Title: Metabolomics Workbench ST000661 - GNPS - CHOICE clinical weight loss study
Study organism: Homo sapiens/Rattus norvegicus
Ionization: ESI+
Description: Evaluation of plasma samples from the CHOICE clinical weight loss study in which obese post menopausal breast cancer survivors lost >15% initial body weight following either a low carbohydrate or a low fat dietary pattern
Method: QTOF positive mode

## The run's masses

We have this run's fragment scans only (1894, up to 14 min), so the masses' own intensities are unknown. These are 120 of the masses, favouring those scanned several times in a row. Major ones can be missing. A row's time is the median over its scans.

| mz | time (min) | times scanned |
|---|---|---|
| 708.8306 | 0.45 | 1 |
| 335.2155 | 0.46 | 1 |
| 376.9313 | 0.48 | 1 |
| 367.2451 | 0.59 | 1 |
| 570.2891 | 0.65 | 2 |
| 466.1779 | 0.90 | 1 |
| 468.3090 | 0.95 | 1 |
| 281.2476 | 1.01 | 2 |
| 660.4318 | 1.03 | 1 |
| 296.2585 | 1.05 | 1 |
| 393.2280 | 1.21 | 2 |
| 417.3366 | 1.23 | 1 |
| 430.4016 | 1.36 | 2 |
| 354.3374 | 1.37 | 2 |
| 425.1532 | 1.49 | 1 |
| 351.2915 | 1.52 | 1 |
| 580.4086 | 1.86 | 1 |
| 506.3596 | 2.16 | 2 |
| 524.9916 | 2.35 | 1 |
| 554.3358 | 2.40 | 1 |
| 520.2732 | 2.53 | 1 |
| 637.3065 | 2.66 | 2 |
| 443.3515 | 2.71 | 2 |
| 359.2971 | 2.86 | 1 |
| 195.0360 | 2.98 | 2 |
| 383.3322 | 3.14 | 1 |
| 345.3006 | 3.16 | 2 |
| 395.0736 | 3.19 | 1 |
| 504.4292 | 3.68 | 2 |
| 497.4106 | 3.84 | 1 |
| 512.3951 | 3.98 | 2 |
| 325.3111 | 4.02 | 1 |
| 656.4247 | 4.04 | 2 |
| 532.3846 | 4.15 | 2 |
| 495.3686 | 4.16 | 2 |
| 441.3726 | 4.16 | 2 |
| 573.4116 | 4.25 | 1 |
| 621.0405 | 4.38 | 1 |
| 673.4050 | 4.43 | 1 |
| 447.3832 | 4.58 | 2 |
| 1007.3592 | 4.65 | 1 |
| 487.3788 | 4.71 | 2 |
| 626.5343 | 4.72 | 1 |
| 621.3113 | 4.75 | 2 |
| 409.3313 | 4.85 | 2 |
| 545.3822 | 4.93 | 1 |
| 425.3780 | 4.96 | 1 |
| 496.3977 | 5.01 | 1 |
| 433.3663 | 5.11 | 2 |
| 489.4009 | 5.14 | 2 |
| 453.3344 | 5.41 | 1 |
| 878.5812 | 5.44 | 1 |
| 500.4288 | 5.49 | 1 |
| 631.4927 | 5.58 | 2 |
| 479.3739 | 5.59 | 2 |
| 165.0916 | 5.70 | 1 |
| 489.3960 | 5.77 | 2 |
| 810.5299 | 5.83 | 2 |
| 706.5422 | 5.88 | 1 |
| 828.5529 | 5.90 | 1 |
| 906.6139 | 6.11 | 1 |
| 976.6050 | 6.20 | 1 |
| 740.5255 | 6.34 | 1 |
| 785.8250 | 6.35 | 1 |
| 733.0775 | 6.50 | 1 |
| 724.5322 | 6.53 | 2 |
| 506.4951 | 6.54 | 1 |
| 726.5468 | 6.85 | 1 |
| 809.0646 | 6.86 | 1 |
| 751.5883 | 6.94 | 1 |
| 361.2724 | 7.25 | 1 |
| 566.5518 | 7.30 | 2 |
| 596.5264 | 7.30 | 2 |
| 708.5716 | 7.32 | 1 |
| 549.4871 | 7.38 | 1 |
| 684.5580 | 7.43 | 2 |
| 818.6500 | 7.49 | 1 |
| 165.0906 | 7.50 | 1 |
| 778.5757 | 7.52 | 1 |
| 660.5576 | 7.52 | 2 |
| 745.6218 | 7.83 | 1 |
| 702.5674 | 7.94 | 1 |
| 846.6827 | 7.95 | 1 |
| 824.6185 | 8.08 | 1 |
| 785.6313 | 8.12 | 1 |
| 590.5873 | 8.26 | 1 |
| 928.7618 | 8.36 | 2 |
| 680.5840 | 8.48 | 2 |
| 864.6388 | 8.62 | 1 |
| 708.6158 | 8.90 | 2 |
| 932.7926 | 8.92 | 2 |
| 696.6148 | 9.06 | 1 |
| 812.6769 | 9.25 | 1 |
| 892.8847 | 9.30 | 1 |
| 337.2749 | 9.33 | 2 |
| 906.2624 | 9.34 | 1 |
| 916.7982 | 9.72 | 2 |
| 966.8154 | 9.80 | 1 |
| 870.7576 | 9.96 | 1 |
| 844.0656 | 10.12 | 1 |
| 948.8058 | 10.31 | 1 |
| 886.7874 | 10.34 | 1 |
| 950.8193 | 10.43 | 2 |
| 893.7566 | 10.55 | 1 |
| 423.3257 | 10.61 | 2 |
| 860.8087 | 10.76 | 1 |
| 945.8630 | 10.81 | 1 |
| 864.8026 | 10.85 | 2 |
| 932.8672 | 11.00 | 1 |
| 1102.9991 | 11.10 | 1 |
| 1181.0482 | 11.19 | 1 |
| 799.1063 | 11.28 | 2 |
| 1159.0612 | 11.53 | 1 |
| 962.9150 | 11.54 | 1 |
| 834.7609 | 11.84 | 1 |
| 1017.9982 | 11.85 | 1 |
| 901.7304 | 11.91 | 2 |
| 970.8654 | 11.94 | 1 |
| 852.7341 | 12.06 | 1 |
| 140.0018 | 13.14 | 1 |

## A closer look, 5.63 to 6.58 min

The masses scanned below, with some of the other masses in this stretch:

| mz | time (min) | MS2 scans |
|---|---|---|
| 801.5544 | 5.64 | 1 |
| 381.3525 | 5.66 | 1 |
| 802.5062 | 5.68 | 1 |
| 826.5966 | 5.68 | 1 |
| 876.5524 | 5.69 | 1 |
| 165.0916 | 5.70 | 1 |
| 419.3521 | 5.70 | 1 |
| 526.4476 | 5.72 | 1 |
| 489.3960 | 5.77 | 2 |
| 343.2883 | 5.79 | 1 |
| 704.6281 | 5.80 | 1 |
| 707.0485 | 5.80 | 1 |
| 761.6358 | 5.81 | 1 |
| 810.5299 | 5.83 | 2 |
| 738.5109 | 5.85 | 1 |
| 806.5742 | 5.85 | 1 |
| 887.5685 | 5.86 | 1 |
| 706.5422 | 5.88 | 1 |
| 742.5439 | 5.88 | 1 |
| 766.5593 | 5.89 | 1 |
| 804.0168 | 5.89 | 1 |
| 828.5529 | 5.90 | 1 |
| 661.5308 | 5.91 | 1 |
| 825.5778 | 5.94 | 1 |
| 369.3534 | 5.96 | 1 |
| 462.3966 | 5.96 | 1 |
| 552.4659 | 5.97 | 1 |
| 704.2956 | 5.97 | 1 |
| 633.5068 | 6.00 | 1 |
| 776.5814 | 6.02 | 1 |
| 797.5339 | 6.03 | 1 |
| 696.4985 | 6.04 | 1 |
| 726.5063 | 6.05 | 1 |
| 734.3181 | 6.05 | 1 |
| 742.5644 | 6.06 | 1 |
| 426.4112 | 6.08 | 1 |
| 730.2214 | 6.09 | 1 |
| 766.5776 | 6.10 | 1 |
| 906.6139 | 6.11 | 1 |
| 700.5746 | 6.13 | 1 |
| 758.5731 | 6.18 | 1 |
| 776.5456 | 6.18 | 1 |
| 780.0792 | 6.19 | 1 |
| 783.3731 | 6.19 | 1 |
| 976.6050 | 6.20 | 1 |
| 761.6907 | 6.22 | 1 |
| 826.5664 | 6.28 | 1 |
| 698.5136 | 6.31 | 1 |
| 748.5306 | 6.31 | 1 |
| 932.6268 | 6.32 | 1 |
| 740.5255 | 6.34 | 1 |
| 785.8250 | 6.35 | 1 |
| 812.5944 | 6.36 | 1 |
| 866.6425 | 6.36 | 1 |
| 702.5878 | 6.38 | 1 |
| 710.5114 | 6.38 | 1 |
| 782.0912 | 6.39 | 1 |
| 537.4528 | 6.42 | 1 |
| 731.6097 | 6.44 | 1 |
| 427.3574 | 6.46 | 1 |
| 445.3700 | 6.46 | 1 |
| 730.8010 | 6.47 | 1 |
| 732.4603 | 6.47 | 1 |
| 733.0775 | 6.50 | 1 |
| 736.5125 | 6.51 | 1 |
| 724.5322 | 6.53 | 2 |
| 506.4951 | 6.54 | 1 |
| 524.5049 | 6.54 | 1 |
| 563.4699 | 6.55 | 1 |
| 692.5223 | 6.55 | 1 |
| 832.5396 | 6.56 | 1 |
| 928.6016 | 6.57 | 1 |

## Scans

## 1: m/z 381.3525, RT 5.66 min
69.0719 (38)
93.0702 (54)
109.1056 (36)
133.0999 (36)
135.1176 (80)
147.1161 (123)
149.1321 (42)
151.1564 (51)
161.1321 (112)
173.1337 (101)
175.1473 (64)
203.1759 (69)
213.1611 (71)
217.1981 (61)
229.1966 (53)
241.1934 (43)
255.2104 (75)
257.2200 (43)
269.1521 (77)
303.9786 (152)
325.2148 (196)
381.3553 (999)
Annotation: Tentative composition C28H45+.

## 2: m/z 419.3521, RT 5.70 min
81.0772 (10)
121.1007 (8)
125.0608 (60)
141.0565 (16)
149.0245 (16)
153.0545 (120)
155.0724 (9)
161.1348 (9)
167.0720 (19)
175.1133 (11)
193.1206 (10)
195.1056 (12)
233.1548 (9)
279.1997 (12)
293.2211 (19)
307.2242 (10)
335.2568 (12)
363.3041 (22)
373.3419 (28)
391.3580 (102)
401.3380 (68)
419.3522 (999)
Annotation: Tentative composition C27H47O3+. Possibly formed in the source.
Fragment ions:
- 121.1007: C9H13+
- 125.0608: C7H9O2+
- 153.0545: C8H9O3+
- 233.1548: C15H21O2+
- 335.2568: C21H35O3+
- 391.3580: C26H47O2+
- 419.3522: C27H47O3+ precursor

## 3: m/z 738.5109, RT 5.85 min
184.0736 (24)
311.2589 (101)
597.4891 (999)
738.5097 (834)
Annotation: Ion formula C41H73NO8P+; adduct and structure open. Class: Glycerophospholipids.
Fragment ions:
- 311.2589: C19H35O3+
- 597.4891: C39H65O4+
- 738.5097: C41H73NO8P+ precursor

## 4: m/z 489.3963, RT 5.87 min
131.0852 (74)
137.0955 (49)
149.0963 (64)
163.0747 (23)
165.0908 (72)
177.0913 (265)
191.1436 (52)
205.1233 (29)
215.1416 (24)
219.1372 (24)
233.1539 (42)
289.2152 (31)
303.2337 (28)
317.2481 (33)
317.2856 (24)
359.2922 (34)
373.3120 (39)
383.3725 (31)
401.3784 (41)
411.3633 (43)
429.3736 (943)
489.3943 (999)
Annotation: Ion formula C31H53O4+; adduct and structure open.
Fragment ions:
- 131.0852: C10H11+
- 137.0955: C9H13O+
- 149.0963: C10H13O+
- 165.0908: C10H13O2+
- 177.0913: C11H13O2+
- 191.1436: C13H19O+
- 233.1539: C15H21O2+
- 373.3120: C25H41O2+
- 401.3784: C28H49O+
- 411.3633: C29H47O+
- 429.3736: C29H49O2+
- 489.3943: C31H53O4+ precursor

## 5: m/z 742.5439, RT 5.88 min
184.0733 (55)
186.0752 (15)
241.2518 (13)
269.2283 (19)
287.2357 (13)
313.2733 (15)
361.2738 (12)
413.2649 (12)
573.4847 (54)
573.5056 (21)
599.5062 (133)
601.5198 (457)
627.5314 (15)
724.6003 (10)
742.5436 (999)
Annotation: Ion formula C41H77NO8P+; adduct and structure open.
Fragment ions:
- 184.0733: C5H15NO4P+
- 269.2283: C20H29+
- 599.5062: C39H67O4+
- 601.5198: C39H69O4+
- 742.5436: C41H77NO8P+ precursor

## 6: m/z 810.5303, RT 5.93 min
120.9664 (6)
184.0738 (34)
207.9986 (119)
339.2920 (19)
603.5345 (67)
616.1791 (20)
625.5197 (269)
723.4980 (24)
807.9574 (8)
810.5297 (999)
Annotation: [M+H]+ of PS 38:5, C44H76NO10P (rule-based lipid annotation).
Fragment ions:
- 603.5345: C39H71O4+
- 723.4980: C41H72O8P+
- 810.5297: C44H77NO10P+ precursor

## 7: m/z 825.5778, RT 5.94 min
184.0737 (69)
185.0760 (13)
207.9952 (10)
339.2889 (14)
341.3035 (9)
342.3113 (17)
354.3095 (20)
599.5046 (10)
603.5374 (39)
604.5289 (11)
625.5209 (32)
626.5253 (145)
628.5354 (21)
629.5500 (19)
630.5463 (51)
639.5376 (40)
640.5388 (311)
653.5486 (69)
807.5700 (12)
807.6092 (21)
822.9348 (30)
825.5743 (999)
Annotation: Tentative composition C45H82N2O9P+.
Fragment ions:
- 184.0737: C5H15NO4P+
- 339.2889: C21H39O3+
- 626.5253: C37H73NO4P+
- 630.5463: C40H72NO4+
- 825.5743: C45H82N2O9P+ precursor

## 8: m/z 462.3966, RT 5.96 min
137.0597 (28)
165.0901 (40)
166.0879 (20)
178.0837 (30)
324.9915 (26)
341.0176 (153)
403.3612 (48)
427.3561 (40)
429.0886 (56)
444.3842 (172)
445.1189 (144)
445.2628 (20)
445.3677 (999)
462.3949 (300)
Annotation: Ion formula C29H52NO3+; adduct and structure open.
Fragment ions:
- 444.3842: C29H50NO2+
- 445.3677: C29H49O3+
- 462.3949: C29H52NO3+ precursor

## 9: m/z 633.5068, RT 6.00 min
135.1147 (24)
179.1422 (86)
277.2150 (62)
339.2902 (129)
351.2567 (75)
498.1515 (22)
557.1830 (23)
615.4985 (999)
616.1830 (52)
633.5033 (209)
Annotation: Tentative composition C39H69O6+.
Fragment ions:
- 277.2150: C18H29O2+
- 339.2902: C21H39O3+
- 615.4985: C39H67O5+
- 633.5033: C39H69O6+ precursor

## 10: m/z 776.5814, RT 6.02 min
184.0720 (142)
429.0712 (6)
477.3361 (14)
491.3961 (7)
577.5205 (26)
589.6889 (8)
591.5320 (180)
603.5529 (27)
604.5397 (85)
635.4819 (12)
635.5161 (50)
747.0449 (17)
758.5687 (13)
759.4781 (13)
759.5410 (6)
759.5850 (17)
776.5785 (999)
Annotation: Reads as siloxane background ion. This scan alone may not settle the call.

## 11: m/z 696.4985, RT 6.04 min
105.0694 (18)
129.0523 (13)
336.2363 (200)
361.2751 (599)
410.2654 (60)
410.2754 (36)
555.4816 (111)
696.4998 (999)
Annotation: Ion formula C39H71NO7P+; adduct and structure open.
Fragment ions:
- 361.2751: C23H37O3+
- 410.2654: C19H41NO6P+
- 555.4816: C37H63O3+
- 696.4998: C39H71NO7P+ precursor

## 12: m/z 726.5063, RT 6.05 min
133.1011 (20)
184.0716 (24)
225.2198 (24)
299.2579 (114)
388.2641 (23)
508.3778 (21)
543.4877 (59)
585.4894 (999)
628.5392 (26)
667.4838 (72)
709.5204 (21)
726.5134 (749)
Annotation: phosphatidylethanolamine; PE 35:4; C40H72NO8P; [M+H]+.
Fragment ions:
- 299.2579: C18H35O3+
- 585.4894: C38H65O4+
- 726.5134: C40H73NO8P+ precursor

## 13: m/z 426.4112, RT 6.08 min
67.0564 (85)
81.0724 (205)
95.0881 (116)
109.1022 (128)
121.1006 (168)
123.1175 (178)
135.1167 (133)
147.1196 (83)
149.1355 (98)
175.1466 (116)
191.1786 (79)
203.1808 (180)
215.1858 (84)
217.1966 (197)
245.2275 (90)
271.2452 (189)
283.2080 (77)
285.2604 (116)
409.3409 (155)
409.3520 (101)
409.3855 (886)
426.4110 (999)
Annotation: Ion formula C30H52N+; adduct and structure open.
Fragment ions:
- 109.1022: C8H13+
- 121.1006: C9H13+
- 123.1175: C9H15+
- 135.1167: C10H15+
- 191.1786: C14H23+
- 203.1808: C15H23+
- 217.1966: C16H25+
- 245.2275: C18H29+
- 409.3855: C30H49+
- 426.4110: C30H52N+ precursor

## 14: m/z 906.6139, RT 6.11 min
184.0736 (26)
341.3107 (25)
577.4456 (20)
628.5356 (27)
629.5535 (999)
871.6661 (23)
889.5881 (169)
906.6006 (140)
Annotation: phosphatidylinositol; PI 38:3; C47H85O13P; [M+NH4]+.
Fragment ions:
- 629.5535: C41H73O4+
- 889.5881: C47H86O13P+
- 906.6006: C47H89NO13P+ precursor

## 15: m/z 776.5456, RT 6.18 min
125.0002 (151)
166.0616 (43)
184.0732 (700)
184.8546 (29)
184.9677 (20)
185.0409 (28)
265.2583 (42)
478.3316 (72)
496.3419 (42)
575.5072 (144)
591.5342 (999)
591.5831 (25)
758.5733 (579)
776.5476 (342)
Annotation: Lipid: PS 35:1 (C41H78NO10P, [M+H]+).
Fragment ions:
- 478.3316: C24H49NO6P+
- 496.3419: C24H51NO7P+
- 591.5342: C38H71O4+
- 776.5476: C41H79NO10P+ precursor

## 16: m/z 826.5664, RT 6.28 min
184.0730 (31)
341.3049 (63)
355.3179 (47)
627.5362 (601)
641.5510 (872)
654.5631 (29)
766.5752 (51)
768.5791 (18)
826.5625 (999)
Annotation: Level 3: PS 39:4 | C45H80NO10P | [M+H]+.
Fragment ions:
- 341.3049: C21H41O3+
- 627.5362: C41H71O4+
- 641.5510: C42H73O4+
- 826.5625: C45H81NO10P+ precursor

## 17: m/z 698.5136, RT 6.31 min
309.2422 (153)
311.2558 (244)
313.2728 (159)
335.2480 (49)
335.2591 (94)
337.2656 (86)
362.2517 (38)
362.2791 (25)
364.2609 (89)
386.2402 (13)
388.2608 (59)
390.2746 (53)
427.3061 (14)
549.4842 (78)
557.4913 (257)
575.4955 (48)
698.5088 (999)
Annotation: Likely formula C39H72NO7P ([M+H]+, ion C39H73NO7P+).
Fragment ions:
- 309.2422: C19H33O3+
- 313.2728: C19H37O3+
- 335.2480: C20H33NO3+•
- 335.2591: C21H35O3+
- 364.2609: C18H39NO4P+
- 388.2608: C20H39NO4P+
- 390.2746: C24H38O4+•
- 557.4913: C37H65O3+
- 698.5088: C39H73NO7P+ precursor

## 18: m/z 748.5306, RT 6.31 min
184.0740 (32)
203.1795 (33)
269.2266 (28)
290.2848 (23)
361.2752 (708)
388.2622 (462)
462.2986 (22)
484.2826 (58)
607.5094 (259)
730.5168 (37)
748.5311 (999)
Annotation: Tentatively the lipid PE O-38:7 (C43H74NO7P, [M+H]+).
Fragment ions:
- 184.0740: C5H15NO4P+
- 203.1795: C15H23+
- 361.2752: C23H37O3+
- 484.2826: C25H43NO6P+
- 607.5094: C41H67O3+
- 730.5168: C43H73NO6P+
- 748.5311: C43H75NO7P+ precursor

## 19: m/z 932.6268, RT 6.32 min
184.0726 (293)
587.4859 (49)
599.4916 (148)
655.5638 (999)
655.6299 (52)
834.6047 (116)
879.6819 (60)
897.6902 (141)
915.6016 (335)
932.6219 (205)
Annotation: Level 4: C49H91NO13P+.
Fragment ions:
- 184.0726: C5H15NO4P+
- 587.4859: C34H67O7+
- 599.4916: C35H67O7+
- 655.5638: C43H75O4+
- 915.6016: C49H88O13P+
- 932.6219: C49H91NO13P+ precursor

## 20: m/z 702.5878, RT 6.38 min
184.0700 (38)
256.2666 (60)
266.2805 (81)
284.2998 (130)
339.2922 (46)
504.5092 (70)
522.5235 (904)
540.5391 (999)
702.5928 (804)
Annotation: Level 3: C40H79NO8 | [M+H]+ | HexCer 34:0;O2 or isomer.
Fragment ions:
- 522.5235: C34H68NO2+
- 540.5391: C34H70NO3+
- 702.5928: C40H80NO8+ precursor

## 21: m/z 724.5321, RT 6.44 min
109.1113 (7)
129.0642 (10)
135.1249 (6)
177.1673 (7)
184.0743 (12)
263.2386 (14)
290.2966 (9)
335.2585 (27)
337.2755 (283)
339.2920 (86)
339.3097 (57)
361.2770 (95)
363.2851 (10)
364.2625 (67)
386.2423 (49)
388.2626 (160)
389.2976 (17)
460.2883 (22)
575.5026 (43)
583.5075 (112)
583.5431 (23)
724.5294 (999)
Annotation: Tentatively the lipid PE O-36:5 (C41H74NO7P, [M+H]+).
Fragment ions:
- 184.0743: C5H15NO4P+
- 263.2386: C18H31O+
- 335.2585: C21H35O3+
- 337.2755: C21H37O3+
- 339.2920: C21H39O3+
- 575.5026: C37H67O4+
- 583.5075: C39H67O3+
- 583.5431: C40H71O2+
- 724.5294: C41H75NO7P+ precursor

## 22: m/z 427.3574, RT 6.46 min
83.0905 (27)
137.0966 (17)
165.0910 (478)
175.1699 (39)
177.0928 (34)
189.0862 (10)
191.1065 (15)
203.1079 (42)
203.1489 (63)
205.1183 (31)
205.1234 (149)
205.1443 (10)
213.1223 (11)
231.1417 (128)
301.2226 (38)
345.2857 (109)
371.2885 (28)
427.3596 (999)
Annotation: Tentative composition C29H47O2+. Another ion of the same compound would help confirm this.
Fragment ions:
- 165.0910: C10H13O2+
- 175.1699: C10H23O2+
- 203.1079: C13H15O2+
- 205.1234: C13H17O2+
- 427.3596: C29H47O2+ precursor

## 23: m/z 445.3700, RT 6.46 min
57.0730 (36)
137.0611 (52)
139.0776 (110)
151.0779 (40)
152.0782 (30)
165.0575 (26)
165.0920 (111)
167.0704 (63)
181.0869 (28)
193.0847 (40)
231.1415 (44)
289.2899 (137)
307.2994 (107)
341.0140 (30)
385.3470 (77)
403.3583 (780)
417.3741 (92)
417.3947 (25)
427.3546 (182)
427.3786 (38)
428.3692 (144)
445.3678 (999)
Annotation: Ion formula C29H49O3+; adduct and structure open.
Ranked candidates:
- CC(=O)Oc1cc(C)c2c(c1)CCC(C)(CCCC(C)CCCC(C)CCCC(C)C)O2 as [M+H]+ 0.16
- Alpha-Tocospiro A, CC(=O)C1(O)C(C)=C(C)C(=O)C12CCC(C)(CCCC(C)CCCC(C)CCCC(C)C)O2 as [M+H-H2O]+ 0.04
- not listed 0.80
Fragment ions:
- 137.0611: C8H9O2+
- 165.0920: C10H13O2+
- 167.0704: C9H11O3+
- 289.2899: C21H37+
- 307.2994: C21H39O+
- 385.3470: C27H45O+
- 403.3583: C27H47O2+
- 417.3741: C28H49O2+
- 445.3678: C29H49O3+ precursor

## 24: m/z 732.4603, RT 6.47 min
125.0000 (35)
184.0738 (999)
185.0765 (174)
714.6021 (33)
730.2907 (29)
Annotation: Formula only (level 4): ion C41H67NO8P+; adduct uncertain.
Fragment ions:
- 184.0738: C5H15NO4P+

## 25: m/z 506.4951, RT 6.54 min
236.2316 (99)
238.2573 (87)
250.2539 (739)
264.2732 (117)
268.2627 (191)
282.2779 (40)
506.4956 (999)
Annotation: Likely formula C33H65NO3 ([M+H-H2O]+, ion C33H64NO2+).
Fragment ions:
- 250.2539: C17H32N+
- 268.2627: C17H34NO+
- 282.2779: C18H36NO+
- 506.4956: C33H64NO2+ precursor

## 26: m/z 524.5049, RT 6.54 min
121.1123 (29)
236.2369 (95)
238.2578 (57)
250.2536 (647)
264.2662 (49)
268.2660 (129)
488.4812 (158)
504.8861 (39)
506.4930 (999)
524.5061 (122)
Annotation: Comes out with scan 25, and the two masses fit one molecule, C33H65NO3, as [M+H-H2O]+ there and [M+H]+ here. Tentatively the lipid Cer 33:1;O2 (C33H65NO3, [M+H]+).
Fragment ions:
- 236.2369: C16H30N+
- 250.2536: C17H32N+
- 488.4812: C33H62NO+
- 506.4930: C33H64NO2+
- 524.5061: C33H66NO3+ precursor

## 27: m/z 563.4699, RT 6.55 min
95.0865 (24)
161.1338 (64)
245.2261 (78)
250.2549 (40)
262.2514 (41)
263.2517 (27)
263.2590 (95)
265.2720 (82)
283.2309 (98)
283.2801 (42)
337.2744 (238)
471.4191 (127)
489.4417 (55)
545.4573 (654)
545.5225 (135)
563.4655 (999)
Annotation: Likely formula C35H62O5 ([M+H]+, ion C35H63O5+).
Fragment ions:
- 161.1338: C12H17+
- 245.2261: C18H29+
- 337.2744: C21H37O3+
- 471.4191: C32H55O2+
- 545.4573: C35H61O4+
- 563.4655: C35H63O5+ precursor

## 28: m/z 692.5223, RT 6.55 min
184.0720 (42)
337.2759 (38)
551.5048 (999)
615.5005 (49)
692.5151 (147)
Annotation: Fragments are those of a phosphatidylethanolamine. Mass fits PE 32:0, C37H74NO8P, as [M+H]+.
Fragment ions:
- 551.5048: C35H67O4+

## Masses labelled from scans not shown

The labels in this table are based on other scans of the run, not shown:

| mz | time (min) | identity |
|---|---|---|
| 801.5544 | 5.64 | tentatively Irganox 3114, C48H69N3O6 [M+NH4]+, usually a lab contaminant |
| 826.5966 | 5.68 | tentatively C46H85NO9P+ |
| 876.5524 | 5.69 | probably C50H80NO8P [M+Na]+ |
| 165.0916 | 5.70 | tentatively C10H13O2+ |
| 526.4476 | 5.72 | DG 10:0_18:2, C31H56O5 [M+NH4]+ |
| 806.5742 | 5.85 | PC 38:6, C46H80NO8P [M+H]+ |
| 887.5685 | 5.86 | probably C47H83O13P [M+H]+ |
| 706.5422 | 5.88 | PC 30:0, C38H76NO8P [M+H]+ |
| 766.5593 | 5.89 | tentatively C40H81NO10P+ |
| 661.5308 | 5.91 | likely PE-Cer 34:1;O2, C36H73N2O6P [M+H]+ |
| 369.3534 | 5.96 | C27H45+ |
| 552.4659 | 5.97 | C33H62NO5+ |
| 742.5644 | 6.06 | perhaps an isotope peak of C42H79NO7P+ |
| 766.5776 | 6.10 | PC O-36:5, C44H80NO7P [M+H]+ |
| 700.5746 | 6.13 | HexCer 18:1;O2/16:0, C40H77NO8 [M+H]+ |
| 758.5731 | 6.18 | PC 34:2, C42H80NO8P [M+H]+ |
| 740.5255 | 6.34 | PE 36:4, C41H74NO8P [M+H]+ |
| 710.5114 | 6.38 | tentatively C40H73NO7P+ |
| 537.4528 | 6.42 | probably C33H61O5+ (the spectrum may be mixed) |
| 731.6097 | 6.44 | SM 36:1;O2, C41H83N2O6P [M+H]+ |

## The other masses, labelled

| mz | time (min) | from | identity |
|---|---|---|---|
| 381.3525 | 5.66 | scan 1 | tentatively C28H45+ |
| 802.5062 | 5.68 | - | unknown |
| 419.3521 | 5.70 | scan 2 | tentatively C27H47O3+ |
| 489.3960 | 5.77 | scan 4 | C31H53O4+ |
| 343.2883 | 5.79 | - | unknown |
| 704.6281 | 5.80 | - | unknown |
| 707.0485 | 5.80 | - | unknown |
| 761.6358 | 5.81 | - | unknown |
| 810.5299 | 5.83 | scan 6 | PS 38:5, C44H76NO10P [M+H]+ |
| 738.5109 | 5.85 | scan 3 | C41H73NO8P+ |
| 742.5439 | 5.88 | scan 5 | C41H77NO8P+ |
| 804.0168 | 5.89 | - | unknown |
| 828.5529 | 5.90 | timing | probably [M+Na]+ of the molecule that gives 806.5742 (PC 38:6) |
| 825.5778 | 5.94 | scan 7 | tentatively C45H82N2O9P+ |
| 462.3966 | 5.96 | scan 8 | C29H52NO3+ |
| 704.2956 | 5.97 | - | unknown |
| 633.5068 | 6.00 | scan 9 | tentatively C39H69O6+ |
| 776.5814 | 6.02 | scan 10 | probably a siloxane background ion |
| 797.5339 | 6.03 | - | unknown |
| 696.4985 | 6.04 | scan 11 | C39H71NO7P+ |
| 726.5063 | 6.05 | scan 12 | PE 35:4, C40H72NO8P [M+H]+ |
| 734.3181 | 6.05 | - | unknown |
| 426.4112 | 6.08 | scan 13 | C30H52N+ |
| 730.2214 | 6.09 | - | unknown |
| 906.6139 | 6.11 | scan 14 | PI 38:3, C47H85O13P [M+NH4]+ |
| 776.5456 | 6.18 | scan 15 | PS 35:1, C41H78NO10P [M+H]+ |
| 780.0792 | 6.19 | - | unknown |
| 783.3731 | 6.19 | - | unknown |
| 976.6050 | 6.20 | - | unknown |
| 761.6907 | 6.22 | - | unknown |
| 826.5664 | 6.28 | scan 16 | PS 39:4, C45H80NO10P [M+H]+ |
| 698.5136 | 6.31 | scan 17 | probably C39H72NO7P [M+H]+ |
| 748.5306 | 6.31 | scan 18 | tentatively PE O-38:7, C43H74NO7P [M+H]+ |
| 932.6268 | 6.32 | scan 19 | C49H91NO13P+ |
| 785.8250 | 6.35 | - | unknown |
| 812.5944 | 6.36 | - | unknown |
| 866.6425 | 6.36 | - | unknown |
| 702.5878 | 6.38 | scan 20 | tentatively HexCer 34:0;O2 or an isomer, C40H79NO8 [M+H]+ |
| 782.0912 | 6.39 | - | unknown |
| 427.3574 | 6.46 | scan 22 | tentatively C29H47O2+ |
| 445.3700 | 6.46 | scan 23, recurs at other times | C29H49O3+ (perhaps background, or a peak's tail) |
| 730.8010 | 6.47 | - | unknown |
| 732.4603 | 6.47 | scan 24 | C41H67NO8P+ |
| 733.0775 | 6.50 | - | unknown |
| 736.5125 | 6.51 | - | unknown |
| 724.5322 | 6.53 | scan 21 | tentatively PE O-36:5, C41H74NO7P [M+H]+ |
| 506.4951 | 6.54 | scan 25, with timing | probably [M+H-H2O]+ of the molecule that gives 524.5049 (tentatively Cer 33:1;O2) |
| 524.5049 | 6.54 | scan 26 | tentatively Cer 33:1;O2, C33H65NO3 [M+H]+ |
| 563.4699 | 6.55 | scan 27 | probably C35H62O5 [M+H]+ |
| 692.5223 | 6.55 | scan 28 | PE 32:0, C37H74NO8P [M+H]+ |
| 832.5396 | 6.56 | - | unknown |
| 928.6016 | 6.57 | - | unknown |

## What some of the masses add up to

- At 5.85 min, 2 masses probably come from one molecule, PC 38:6 (C46H80NO8P): 806.5742 [M+H]+ and 828.5529 [M+Na]+.
- At 6.54 min, 2 masses probably come from one molecule, tentatively Cer 33:1;O2 (C33H65NO3): 524.5049 [M+H]+ and 506.4951 [M+H-H2O]+.